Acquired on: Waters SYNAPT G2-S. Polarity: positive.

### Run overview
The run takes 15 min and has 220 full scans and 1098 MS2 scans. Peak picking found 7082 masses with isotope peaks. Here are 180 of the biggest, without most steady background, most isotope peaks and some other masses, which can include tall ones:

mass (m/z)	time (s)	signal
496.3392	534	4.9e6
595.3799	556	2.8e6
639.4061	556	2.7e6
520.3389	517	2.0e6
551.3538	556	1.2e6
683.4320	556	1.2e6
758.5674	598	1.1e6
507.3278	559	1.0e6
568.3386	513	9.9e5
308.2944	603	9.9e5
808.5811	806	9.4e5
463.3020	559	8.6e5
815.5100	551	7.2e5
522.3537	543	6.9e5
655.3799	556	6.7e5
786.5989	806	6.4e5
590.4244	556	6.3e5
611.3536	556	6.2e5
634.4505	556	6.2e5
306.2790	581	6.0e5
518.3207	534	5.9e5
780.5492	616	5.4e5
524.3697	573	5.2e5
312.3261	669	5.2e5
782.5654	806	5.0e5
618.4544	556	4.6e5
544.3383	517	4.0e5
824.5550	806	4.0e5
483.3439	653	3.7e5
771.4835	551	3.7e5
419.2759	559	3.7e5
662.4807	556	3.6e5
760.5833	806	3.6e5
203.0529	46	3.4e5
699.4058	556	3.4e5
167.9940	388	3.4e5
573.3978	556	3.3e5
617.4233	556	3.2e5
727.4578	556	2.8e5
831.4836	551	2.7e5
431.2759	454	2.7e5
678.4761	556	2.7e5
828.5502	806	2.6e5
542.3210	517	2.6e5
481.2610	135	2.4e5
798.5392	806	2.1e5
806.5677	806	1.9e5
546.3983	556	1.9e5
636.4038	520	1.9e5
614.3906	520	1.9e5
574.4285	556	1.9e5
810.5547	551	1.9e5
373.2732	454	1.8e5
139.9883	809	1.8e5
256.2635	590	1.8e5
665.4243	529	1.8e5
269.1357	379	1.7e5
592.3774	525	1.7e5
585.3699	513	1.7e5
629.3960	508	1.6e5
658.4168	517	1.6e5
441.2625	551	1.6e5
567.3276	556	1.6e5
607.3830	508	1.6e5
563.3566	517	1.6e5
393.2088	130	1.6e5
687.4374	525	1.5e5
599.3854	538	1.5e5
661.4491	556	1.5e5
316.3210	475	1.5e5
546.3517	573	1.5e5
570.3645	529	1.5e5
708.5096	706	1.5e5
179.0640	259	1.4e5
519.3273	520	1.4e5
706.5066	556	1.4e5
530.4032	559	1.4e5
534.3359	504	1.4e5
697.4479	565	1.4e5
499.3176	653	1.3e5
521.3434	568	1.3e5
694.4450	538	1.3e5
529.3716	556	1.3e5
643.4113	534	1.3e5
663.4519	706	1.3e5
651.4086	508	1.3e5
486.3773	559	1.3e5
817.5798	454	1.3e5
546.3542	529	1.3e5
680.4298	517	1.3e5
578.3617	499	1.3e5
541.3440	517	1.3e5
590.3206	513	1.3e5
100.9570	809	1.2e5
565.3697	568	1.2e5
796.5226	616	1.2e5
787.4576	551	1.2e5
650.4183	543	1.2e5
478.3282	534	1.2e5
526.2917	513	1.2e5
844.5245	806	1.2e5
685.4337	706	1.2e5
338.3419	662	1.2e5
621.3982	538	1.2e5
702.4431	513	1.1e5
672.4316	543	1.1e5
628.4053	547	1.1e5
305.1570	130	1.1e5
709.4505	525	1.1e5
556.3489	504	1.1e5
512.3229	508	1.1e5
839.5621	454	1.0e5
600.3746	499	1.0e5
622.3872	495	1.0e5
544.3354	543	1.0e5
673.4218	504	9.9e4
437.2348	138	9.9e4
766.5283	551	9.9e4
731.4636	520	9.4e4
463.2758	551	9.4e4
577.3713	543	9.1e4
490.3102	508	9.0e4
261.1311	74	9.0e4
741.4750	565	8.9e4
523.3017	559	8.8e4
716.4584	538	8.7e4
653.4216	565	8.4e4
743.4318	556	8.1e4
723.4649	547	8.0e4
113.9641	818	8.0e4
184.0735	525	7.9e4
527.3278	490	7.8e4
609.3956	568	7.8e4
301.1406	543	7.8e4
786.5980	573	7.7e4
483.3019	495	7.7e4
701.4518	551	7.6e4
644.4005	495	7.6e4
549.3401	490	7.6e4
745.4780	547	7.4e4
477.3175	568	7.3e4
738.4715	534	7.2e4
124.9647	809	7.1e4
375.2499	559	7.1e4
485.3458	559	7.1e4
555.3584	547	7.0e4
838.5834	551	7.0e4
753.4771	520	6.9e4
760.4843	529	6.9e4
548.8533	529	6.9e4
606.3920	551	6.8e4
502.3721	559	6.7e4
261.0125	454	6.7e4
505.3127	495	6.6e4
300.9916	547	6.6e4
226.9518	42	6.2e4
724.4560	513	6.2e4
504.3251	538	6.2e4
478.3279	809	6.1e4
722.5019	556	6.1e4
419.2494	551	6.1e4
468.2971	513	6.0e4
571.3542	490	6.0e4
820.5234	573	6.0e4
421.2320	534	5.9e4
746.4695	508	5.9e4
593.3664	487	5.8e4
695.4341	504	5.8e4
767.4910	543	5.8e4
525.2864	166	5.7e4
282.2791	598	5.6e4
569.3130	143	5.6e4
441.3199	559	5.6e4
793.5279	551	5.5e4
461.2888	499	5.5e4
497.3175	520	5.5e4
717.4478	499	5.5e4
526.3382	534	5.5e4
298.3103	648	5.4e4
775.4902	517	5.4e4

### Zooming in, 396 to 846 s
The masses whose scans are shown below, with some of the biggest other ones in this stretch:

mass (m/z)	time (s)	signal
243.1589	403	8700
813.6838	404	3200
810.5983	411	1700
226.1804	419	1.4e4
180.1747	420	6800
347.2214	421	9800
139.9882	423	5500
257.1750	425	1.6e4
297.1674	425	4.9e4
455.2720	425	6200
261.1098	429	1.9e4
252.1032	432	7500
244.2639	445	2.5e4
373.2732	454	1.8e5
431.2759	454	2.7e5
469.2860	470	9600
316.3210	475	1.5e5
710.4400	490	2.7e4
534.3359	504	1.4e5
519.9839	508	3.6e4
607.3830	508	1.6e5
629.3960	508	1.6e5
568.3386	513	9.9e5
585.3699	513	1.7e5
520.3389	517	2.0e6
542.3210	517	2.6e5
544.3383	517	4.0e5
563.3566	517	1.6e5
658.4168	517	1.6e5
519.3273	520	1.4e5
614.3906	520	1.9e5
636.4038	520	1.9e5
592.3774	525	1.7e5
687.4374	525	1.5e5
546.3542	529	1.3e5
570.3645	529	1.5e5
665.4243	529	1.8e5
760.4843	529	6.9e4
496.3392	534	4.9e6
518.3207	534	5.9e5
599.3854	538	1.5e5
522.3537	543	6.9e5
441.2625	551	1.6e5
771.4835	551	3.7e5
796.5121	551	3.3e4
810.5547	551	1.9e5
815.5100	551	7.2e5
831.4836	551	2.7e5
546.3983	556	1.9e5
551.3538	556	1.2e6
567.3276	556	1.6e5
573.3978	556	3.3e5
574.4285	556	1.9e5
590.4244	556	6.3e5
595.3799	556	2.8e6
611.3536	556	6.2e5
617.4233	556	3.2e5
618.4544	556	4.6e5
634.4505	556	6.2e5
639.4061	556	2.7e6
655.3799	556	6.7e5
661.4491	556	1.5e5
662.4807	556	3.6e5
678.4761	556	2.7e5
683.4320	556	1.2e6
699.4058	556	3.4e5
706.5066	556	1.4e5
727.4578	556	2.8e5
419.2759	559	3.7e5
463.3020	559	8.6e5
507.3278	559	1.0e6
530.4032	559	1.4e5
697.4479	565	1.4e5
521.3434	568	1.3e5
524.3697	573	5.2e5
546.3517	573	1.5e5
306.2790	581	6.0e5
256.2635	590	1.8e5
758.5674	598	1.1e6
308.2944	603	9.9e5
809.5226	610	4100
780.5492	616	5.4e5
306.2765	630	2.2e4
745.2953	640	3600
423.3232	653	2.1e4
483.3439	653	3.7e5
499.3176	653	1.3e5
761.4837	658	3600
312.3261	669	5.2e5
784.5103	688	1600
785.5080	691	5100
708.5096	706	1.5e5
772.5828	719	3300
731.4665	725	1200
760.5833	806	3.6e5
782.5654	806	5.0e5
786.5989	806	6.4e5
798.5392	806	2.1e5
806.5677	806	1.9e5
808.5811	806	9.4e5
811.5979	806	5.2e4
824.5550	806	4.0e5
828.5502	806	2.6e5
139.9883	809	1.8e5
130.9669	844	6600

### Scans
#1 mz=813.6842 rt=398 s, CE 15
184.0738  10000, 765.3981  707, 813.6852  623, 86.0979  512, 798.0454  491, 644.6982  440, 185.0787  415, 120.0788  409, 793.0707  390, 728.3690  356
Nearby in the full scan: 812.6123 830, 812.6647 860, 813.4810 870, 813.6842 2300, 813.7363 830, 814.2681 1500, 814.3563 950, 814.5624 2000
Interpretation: Probably SM 42:2;O2, C47H93N2O6P, as [M+H]+. (p = 0.76) The spectrum may be mixed.
Annotated peaks: 184.0738: C5H15NO4P+; 813.6852: precursor

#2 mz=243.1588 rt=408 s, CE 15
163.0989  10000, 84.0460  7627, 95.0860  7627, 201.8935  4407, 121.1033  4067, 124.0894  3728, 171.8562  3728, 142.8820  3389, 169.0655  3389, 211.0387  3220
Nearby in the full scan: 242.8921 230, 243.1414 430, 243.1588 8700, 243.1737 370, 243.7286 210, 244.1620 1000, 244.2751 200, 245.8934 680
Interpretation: Best ion formula, uncertain: C13H23O4+. A better scan would help confirm this. Some main peaks are unassigned, so the spectrum may be mixed.

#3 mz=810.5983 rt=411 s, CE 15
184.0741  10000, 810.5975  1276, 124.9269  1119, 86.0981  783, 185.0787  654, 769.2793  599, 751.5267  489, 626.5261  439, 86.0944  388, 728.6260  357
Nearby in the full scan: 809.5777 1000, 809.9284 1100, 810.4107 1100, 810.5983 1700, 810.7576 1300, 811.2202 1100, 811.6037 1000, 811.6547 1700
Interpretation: C46H85NO8P+; most likely C46H84NO8P as [M+H]+. No structure assigned. (p = 0.94) Class: Glycerophospholipids. The spectrum may be mixed.
Annotated peaks: 184.0741: C5H15NO4P+; 626.5261: C37H73NO4P+; 751.5267: C43H76O8P+ (loss of C3H9N); 810.5975: precursor

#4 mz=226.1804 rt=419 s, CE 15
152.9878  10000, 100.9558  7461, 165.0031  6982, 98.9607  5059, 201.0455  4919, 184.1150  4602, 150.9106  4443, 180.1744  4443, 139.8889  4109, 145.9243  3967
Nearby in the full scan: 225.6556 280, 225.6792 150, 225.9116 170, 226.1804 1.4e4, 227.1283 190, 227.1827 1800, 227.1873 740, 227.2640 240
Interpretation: Best ion formula, uncertain: C13H24NO2+. A better scan would help confirm this. Some main peaks are unassigned, so the spectrum may be mixed.

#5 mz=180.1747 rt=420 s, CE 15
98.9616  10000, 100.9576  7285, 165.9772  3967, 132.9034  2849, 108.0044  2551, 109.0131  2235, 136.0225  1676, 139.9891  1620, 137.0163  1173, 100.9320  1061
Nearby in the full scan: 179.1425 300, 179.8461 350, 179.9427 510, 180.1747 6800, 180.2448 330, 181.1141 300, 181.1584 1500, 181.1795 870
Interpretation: Best ion formula, uncertain: C12H22N+. May be an in-source fragment. Some main peaks are unassigned, so the spectrum may be mixed.

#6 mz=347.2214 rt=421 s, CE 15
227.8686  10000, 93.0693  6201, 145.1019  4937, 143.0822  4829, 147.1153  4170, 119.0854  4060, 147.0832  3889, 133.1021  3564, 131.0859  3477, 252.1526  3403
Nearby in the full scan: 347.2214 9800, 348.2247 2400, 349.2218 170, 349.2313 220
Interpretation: Composition C21H31O4+; not identified further. Some main peaks are unassigned, so the spectrum may be mixed.

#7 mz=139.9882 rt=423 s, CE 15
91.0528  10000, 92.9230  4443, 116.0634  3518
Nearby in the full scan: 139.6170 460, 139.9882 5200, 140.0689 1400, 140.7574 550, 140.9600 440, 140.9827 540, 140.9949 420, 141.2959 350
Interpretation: Reads as inorganic or metal-containing ion. A better scan would help confirm this. (p = 0.59)

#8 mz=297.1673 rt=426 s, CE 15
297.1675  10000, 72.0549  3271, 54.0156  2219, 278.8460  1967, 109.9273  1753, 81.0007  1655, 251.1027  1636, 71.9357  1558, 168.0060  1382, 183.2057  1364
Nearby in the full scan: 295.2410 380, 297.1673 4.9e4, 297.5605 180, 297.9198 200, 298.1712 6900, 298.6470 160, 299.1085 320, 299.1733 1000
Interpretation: Not annotated.

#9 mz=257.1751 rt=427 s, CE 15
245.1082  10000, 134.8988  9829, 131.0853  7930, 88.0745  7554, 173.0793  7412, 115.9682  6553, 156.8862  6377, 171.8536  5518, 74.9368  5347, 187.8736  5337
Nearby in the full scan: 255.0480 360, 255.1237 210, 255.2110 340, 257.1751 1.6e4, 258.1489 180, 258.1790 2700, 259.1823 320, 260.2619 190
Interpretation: Best ion formula, uncertain: C14H25O4+. A better scan would help confirm this. Some main peaks are unassigned, so the spectrum may be mixed.

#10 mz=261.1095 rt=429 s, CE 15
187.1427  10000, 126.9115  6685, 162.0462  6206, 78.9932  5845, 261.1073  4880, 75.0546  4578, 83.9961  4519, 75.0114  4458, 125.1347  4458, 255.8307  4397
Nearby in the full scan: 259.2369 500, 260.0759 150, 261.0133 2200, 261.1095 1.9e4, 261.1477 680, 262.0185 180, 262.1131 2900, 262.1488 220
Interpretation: Unknown.

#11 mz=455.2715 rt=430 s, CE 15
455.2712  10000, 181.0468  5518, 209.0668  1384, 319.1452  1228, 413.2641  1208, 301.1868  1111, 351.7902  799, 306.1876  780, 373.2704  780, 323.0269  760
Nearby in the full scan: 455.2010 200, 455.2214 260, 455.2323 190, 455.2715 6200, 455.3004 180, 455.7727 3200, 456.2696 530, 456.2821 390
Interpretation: Losses from the precursor: C2H2O to 413.2641.

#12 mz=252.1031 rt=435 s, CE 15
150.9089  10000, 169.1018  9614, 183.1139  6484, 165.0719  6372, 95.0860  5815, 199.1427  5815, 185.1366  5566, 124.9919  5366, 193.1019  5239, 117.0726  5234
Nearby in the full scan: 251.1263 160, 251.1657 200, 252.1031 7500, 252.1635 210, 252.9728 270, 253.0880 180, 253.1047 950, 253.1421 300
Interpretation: Unassigned.

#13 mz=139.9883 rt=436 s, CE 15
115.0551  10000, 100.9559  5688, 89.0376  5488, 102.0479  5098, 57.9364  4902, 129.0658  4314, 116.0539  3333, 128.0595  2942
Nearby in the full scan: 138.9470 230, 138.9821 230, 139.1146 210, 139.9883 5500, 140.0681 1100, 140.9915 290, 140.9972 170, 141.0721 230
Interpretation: Reads as inorganic or metal-containing ion. A better scan would help confirm this. (p = 0.78)

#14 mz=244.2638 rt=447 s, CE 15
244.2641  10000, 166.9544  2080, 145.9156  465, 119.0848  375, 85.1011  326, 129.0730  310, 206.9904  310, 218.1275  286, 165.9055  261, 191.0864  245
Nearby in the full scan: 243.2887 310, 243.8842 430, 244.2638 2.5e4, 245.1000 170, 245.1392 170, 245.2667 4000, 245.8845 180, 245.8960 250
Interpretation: Best ion formula, uncertain: C15H34NO+. A better scan would help confirm this.

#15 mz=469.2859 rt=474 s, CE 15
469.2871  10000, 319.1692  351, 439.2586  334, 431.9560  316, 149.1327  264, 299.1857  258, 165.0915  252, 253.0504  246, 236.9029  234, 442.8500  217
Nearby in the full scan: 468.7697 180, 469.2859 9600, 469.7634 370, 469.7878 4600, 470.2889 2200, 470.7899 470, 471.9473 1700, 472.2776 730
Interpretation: No confident match or formula.

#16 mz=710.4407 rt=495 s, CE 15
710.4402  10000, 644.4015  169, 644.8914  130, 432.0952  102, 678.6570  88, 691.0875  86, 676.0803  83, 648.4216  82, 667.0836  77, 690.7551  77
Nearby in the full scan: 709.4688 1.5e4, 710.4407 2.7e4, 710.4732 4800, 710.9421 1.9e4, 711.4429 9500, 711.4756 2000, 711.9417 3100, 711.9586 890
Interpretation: Reads as multiply charged ion. Another ion of the same compound would help confirm this. (p = 0.90) The spectrum may be mixed.

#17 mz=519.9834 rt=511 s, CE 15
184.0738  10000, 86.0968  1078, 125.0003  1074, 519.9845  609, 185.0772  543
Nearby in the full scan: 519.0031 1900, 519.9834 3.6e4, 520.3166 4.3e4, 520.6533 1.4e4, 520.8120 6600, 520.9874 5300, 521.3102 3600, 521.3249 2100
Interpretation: Reads as multiply charged ion. Another ion of the same compound would help confirm this. (p = 0.90) The spectrum may be mixed.

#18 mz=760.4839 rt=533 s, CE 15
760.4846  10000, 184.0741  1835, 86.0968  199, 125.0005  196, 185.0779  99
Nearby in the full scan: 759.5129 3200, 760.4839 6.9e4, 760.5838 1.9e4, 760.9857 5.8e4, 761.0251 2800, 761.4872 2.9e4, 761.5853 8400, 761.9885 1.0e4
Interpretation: Reads as multiply charged ion. Another ion of the same compound would help confirm this. (p = 0.90) The spectrum may be mixed.

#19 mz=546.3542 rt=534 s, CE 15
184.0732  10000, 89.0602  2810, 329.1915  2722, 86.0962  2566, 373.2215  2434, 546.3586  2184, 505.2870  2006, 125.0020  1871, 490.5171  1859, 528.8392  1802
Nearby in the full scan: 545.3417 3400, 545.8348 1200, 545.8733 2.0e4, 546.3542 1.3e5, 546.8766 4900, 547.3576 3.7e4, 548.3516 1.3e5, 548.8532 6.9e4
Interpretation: Best ion formula, uncertain: C28H53NO7P+.

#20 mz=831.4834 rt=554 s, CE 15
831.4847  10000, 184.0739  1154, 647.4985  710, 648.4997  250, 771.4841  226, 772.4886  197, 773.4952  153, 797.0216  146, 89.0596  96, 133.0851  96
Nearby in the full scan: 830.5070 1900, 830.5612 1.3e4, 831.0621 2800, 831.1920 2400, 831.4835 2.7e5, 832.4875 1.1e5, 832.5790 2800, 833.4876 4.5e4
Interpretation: Unassigned.

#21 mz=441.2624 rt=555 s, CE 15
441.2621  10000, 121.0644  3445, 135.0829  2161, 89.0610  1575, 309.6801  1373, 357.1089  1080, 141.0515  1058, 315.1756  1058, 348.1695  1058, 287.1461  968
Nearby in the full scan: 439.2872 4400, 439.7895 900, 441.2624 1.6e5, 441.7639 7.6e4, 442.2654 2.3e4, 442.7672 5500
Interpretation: Not annotated.

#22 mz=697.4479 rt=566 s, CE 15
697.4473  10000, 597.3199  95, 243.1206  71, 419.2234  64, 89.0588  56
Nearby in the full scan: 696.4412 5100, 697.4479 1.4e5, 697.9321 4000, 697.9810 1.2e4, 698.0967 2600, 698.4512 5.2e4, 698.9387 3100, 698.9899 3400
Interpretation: Best ion formula, uncertain: C36H66NaO11+. (p = 0.53).
Annotated peaks: 89.0588: C4H9O2+; 243.1206: C10H20NaO5+; 419.2234: C18H36NaO9+; 697.4473: precursor

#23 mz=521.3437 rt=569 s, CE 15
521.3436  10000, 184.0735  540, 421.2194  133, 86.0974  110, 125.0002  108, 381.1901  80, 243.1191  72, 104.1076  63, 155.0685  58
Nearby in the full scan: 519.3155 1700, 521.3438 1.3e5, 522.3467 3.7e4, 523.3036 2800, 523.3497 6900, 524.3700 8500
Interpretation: No annotation.

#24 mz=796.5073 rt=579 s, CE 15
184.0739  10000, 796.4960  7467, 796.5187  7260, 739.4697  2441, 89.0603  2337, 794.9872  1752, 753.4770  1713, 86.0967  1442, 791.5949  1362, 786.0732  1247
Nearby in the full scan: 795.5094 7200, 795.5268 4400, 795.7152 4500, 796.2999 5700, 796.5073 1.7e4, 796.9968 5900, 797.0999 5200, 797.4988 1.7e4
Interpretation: No annotation. The spectrum may be mixed.

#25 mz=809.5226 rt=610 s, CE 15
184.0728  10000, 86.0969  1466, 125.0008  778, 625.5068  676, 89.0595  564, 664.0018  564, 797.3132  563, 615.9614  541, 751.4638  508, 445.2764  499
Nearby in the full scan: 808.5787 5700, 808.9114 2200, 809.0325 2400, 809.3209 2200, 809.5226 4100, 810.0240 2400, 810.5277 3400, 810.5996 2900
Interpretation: Unknown. The spectrum may be mixed.

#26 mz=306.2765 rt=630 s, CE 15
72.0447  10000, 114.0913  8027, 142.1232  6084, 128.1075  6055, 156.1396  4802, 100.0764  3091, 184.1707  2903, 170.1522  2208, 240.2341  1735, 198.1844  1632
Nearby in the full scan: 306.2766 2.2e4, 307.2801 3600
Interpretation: Best ion formula, uncertain: C20H36NO+. (p = 0.60).
Annotated peaks: 72.0447: C3H6NO+; 100.0764: C5H10NO+; 114.0913: C6H12NO+; 128.1075: C7H14NO+; 142.1232: C8H16NO+; 156.1396: C9H18NO+; 184.1707: C11H22NO+; 198.1844: C12H24NO+; 240.2341: C15H30NO+ (loss of C5H6)

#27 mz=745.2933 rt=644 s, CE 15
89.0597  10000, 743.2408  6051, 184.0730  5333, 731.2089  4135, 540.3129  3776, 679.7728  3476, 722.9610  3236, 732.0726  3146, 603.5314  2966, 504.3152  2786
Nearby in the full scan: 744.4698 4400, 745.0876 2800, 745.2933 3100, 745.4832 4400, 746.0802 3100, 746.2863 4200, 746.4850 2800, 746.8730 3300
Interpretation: No annotation. The spectrum may be mixed.

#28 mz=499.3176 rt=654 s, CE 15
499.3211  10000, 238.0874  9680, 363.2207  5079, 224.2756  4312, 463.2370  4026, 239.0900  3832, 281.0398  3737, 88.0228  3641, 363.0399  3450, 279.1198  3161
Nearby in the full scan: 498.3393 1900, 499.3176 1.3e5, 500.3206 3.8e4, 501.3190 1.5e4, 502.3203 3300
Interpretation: Unassigned.

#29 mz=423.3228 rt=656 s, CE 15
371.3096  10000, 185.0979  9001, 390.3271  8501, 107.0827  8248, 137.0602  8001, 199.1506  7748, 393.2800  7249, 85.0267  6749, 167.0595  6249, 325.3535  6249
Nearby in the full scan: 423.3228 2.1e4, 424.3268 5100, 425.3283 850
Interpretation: Best ion formula, uncertain: C27H44NaO2+. Another ion of the same compound would help confirm this.

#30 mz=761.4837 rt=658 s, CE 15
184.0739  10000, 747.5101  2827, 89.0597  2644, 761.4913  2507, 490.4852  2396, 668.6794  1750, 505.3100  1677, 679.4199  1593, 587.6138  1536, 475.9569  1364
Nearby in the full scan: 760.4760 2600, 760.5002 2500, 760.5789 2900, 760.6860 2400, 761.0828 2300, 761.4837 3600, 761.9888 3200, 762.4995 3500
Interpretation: No annotation. The spectrum may be mixed.

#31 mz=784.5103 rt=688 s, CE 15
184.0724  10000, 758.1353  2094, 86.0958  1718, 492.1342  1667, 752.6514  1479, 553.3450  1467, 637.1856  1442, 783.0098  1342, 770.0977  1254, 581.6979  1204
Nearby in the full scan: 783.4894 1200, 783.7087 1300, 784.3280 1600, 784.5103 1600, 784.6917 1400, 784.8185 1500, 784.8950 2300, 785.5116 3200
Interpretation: No confident match or formula. The spectrum may be mixed.

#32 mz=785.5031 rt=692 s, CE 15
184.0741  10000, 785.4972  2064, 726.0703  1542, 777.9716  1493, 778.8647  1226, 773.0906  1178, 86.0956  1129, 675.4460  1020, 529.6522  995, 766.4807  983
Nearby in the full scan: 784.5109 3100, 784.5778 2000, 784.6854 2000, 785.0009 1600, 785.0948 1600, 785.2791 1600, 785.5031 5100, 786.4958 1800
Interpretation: Unknown. The spectrum may be mixed.

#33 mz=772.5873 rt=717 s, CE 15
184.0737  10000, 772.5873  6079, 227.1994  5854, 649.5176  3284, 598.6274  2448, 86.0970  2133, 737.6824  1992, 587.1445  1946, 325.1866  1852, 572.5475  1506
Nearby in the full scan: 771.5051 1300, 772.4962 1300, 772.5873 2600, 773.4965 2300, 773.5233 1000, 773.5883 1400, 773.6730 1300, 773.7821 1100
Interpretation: Composition C43H83NO8P+; not identified further. A better scan would help confirm this. The spectrum may be mixed.

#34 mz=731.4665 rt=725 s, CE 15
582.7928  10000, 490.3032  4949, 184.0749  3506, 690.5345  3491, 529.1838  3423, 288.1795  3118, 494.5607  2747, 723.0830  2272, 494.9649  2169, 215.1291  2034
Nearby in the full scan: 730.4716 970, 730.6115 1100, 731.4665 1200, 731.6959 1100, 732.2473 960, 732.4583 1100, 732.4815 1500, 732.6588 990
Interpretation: No confident match or formula. The spectrum may be mixed.

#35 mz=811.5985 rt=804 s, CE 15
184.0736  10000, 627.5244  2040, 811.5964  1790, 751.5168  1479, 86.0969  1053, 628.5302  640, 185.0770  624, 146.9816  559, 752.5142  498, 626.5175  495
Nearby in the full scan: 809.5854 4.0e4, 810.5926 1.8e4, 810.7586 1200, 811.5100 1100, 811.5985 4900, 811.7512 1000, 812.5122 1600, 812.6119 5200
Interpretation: Probably PC 38:4, C46H84NO8P, as [M+H]+. The selected precursor is its M+1 isotope peak. (p = 0.81) The spectrum may be mixed.

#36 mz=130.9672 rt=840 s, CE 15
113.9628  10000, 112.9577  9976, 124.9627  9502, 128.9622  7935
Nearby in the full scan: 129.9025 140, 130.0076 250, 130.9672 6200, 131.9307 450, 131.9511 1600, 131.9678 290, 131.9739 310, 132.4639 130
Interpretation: Reads as inorganic or metal-containing ion. A better scan would help confirm this. (p = 0.78)

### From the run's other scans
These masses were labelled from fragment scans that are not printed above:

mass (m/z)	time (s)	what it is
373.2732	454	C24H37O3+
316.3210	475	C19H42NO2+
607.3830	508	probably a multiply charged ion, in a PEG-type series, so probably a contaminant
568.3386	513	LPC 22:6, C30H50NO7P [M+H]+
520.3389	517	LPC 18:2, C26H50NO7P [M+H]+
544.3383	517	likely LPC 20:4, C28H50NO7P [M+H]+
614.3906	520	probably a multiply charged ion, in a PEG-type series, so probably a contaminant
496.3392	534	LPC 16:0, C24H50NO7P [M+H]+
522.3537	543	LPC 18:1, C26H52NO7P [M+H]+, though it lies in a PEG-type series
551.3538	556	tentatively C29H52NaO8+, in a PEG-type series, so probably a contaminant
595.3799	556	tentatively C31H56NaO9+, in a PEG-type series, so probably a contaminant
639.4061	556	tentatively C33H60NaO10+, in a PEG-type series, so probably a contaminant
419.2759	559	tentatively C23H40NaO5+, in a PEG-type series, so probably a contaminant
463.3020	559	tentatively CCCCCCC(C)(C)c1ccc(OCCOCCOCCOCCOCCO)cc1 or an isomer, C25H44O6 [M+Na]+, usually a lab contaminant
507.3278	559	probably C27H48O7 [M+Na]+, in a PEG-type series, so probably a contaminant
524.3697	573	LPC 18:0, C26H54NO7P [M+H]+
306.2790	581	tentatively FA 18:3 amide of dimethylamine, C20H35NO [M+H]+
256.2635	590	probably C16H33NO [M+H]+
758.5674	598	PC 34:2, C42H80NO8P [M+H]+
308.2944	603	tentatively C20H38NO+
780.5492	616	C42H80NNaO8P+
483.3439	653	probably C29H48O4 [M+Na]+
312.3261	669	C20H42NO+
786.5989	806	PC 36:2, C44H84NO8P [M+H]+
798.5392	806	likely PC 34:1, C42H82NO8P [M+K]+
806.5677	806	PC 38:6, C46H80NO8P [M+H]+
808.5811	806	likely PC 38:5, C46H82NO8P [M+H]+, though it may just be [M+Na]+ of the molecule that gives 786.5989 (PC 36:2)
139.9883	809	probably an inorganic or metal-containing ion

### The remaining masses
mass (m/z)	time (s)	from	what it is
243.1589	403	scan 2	tentatively C13H23O4+ (the spectrum may be mixed)
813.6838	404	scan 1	likely SM 42:2;O2, C47H93N2O6P [M+H]+ (the spectrum may be mixed)
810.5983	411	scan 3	probably C46H84NO8P [M+H]+ (the spectrum may be mixed)
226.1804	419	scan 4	tentatively C13H24NO2+ (the spectrum may be mixed)
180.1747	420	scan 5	tentatively C12H22N+ (the spectrum may be mixed)
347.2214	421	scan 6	probably C21H31O4+ (the spectrum may be mixed)
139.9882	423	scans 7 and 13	probably an inorganic or metal-containing ion
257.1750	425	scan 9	tentatively C14H25O4+ (the spectrum may be mixed)
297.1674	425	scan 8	no label
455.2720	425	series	likely an ethoxylated polymer, one of a series 44.026 Da apart in neutral mass
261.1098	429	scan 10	no label
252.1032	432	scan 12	no label
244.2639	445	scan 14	tentatively C15H34NO+
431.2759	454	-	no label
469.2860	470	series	likely an ethoxylated polymer, one of a series 44.026 Da apart in neutral mass
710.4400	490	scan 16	probably a multiply charged ion, in a PEG-type series, so probably a contaminant
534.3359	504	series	likely an ethoxylated polymer, one of a series 44.026 Da apart in neutral mass
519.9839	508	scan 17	probably a multiply charged ion
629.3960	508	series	likely an ethoxylated polymer, one of a series 44.026 Da apart in neutral mass
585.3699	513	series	likely an ethoxylated polymer, one of a series 44.026 Da apart in neutral mass
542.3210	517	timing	probably [M+Na]+ of the molecule that gives 520.3389 (LPC 18:2)
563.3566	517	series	likely an ethoxylated polymer, one of a series 44.026 Da apart in neutral mass
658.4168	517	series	likely an ethoxylated polymer, one of a series 44.026 Da apart in neutral mass
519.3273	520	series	likely an ethoxylated polymer, one of a series 44.026 Da apart in neutral mass
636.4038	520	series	likely an ethoxylated polymer, one of a series 44.026 Da apart in neutral mass
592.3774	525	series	likely an ethoxylated polymer, one of a series 44.026 Da apart in neutral mass
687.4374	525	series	likely an ethoxylated polymer, one of a series 44.026 Da apart in neutral mass
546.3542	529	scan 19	tentatively C28H53NO7P+
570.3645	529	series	likely an ethoxylated polymer, one of a series 44.026 Da apart in neutral mass
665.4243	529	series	likely an ethoxylated polymer, one of a series 44.026 Da apart in neutral mass
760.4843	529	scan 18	probably a multiply charged ion, in a PEG-type series, so probably a contaminant
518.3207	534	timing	probably [M+Na]+ of the molecule that gives 496.3392 (LPC 16:0)
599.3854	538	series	likely an ethoxylated polymer, one of a series 44.026 Da apart in neutral mass
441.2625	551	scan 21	no label
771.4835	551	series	likely an ethoxylated polymer, one of a series 44.026 Da apart in neutral mass
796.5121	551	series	likely an ethoxylated polymer, one of a series 44.026 Da apart in neutral mass
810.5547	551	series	likely an ethoxylated polymer, one of a series 44.026 Da apart in neutral mass
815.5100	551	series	likely an ethoxylated polymer, one of a series 44.026 Da apart in neutral mass
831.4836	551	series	likely an ethoxylated polymer, one of a series 44.026 Da apart in neutral mass
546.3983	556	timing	probably [M+NH4]+ of the molecule that gives 551.3538 (tentatively C29H52O8), in a PEG-type series, so probably a contaminant
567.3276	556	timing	probably [M+K]+ of the molecule that gives 551.3538 (tentatively C29H52O8), in a PEG-type series, so probably a contaminant
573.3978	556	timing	probably [M+H]+ of the molecule that gives 595.3799 (tentatively C31H56O9), in a PEG-type series, so probably a contaminant
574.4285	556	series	likely an ethoxylated polymer, one of a series 44.026 Da apart in neutral mass
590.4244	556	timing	probably [M+NH4]+ of the molecule that gives 595.3799 (tentatively C31H56O9), in a PEG-type series, so probably a contaminant
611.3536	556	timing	probably [M+K]+ of the molecule that gives 595.3799 (tentatively C31H56O9), in a PEG-type series, so probably a contaminant
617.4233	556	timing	probably [M+H]+ of the molecule that gives 639.4061 (tentatively C33H60O10), in a PEG-type series, so probably a contaminant
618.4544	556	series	likely an ethoxylated polymer, one of a series 44.026 Da apart in neutral mass
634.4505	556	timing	probably [M+NH4]+ of the molecule that gives 639.4061 (tentatively C33H60O10), in a PEG-type series, so probably a contaminant
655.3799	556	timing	probably [M+K]+ of the molecule that gives 639.4061 (tentatively C33H60O10), in a PEG-type series, so probably a contaminant
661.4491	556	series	likely an ethoxylated polymer, one of a series 44.026 Da apart in neutral mass
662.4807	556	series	likely an ethoxylated polymer, one of a series 44.026 Da apart in neutral mass
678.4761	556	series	likely an ethoxylated polymer, one of a series 44.026 Da apart in neutral mass
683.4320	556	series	likely an ethoxylated polymer, one of a series 44.026 Da apart in neutral mass
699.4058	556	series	likely an ethoxylated polymer, one of a series 44.026 Da apart in neutral mass
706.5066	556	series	likely an ethoxylated polymer, one of a series 44.026 Da apart in neutral mass
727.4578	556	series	likely an ethoxylated polymer, one of a series 44.026 Da apart in neutral mass
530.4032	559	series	likely an ethoxylated polymer, one of a series 44.026 Da apart in neutral mass
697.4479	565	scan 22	tentatively C36H66NaO11+, in a PEG-type series, so probably a contaminant
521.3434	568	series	likely an ethoxylated polymer, one of a series 44.026 Da apart in neutral mass
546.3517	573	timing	probably [M+Na]+ of the molecule that gives 524.3697 (LPC 18:0)
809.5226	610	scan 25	no label
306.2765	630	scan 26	tentatively C20H36NO+
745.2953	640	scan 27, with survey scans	probably an isotope peak of 744.9656
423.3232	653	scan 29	tentatively C27H44NaO2+
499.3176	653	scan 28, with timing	probably [M+K]+ of the molecule that gives 483.3439 (C29H48O4)
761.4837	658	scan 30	no label
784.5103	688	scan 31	no label
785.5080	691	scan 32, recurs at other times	no label (perhaps background, or a peak's tail)
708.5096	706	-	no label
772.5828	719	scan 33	probably C43H83NO8P+ (the spectrum may be mixed)
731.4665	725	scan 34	no label
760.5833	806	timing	probably [M+H]+ of the molecule that gives 798.5392 (likely PC 34:1)
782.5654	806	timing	probably [M+Na]+ of the molecule that gives 798.5392 (likely PC 34:1)
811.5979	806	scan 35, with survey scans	probably an isotope peak of 808.5811
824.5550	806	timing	probably [M+K]+ of the molecule that gives 786.5989 (PC 36:2)
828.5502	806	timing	probably [M+Na]+ of the molecule that gives 806.5677 (PC 38:6)
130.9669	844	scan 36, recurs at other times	probably an inorganic or metal-containing ion (perhaps background, or a peak's tail)

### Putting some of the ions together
- At 517 s, 2 masses probably come from one molecule, LPC 18:2 (C26H50NO7P): 520.3389 [M+H]+ and 542.3210 [M+Na]+.
- At 534 s, 2 masses probably come from one molecule, LPC 16:0 (C24H50NO7P): 496.3392 [M+H]+ and 518.3207 [M+Na]+.
- At 556 s, 4 masses probably come from one molecule, C31H56O9, in a PEG-type series, so probably a contaminant: 595.3799 [M+Na]+, 573.3978 [M+H]+, 590.4244 [M+NH4]+ and 611.3536 [M+K]+.
- At 556 s, 4 masses probably come from one molecule, C33H60O10, in a PEG-type series, so probably a contaminant: 639.4061 [M+Na]+, 617.4233 [M+H]+, 634.4505 [M+NH4]+ and 655.3799 [M+K]+.
- At 556 s, 3 masses probably come from one molecule, C29H52O8, in a PEG-type series, so probably a contaminant: 551.3538 [M+Na]+, 546.3983 [M+NH4]+ and 567.3276 [M+K]+.
- At 573 s, 2 masses probably come from one molecule, LPC 18:0 (C26H54NO7P): 524.3697 [M+H]+ and 546.3517 [M+Na]+.
- At 653 s, 2 masses probably come from one molecule, C29H48O4: 483.3439 [M+Na]+ and 499.3176 [M+K]+.
- At 806 s, 2 masses probably come from one molecule, PC 36:2 (C44H84NO8P): 786.5989 [M+H]+ and 824.5550 [M+K]+.
- At 806 s, 3 masses probably come from one molecule, likely PC 34:1 (C42H82NO8P): 798.5392 [M+K]+, 760.5833 [M+H]+ and 782.5654 [M+Na]+.
- At 806 s, 2 masses probably come from one molecule, PC 38:6 (C46H80NO8P): 806.5677 [M+H]+ and 828.5502 [M+Na]+.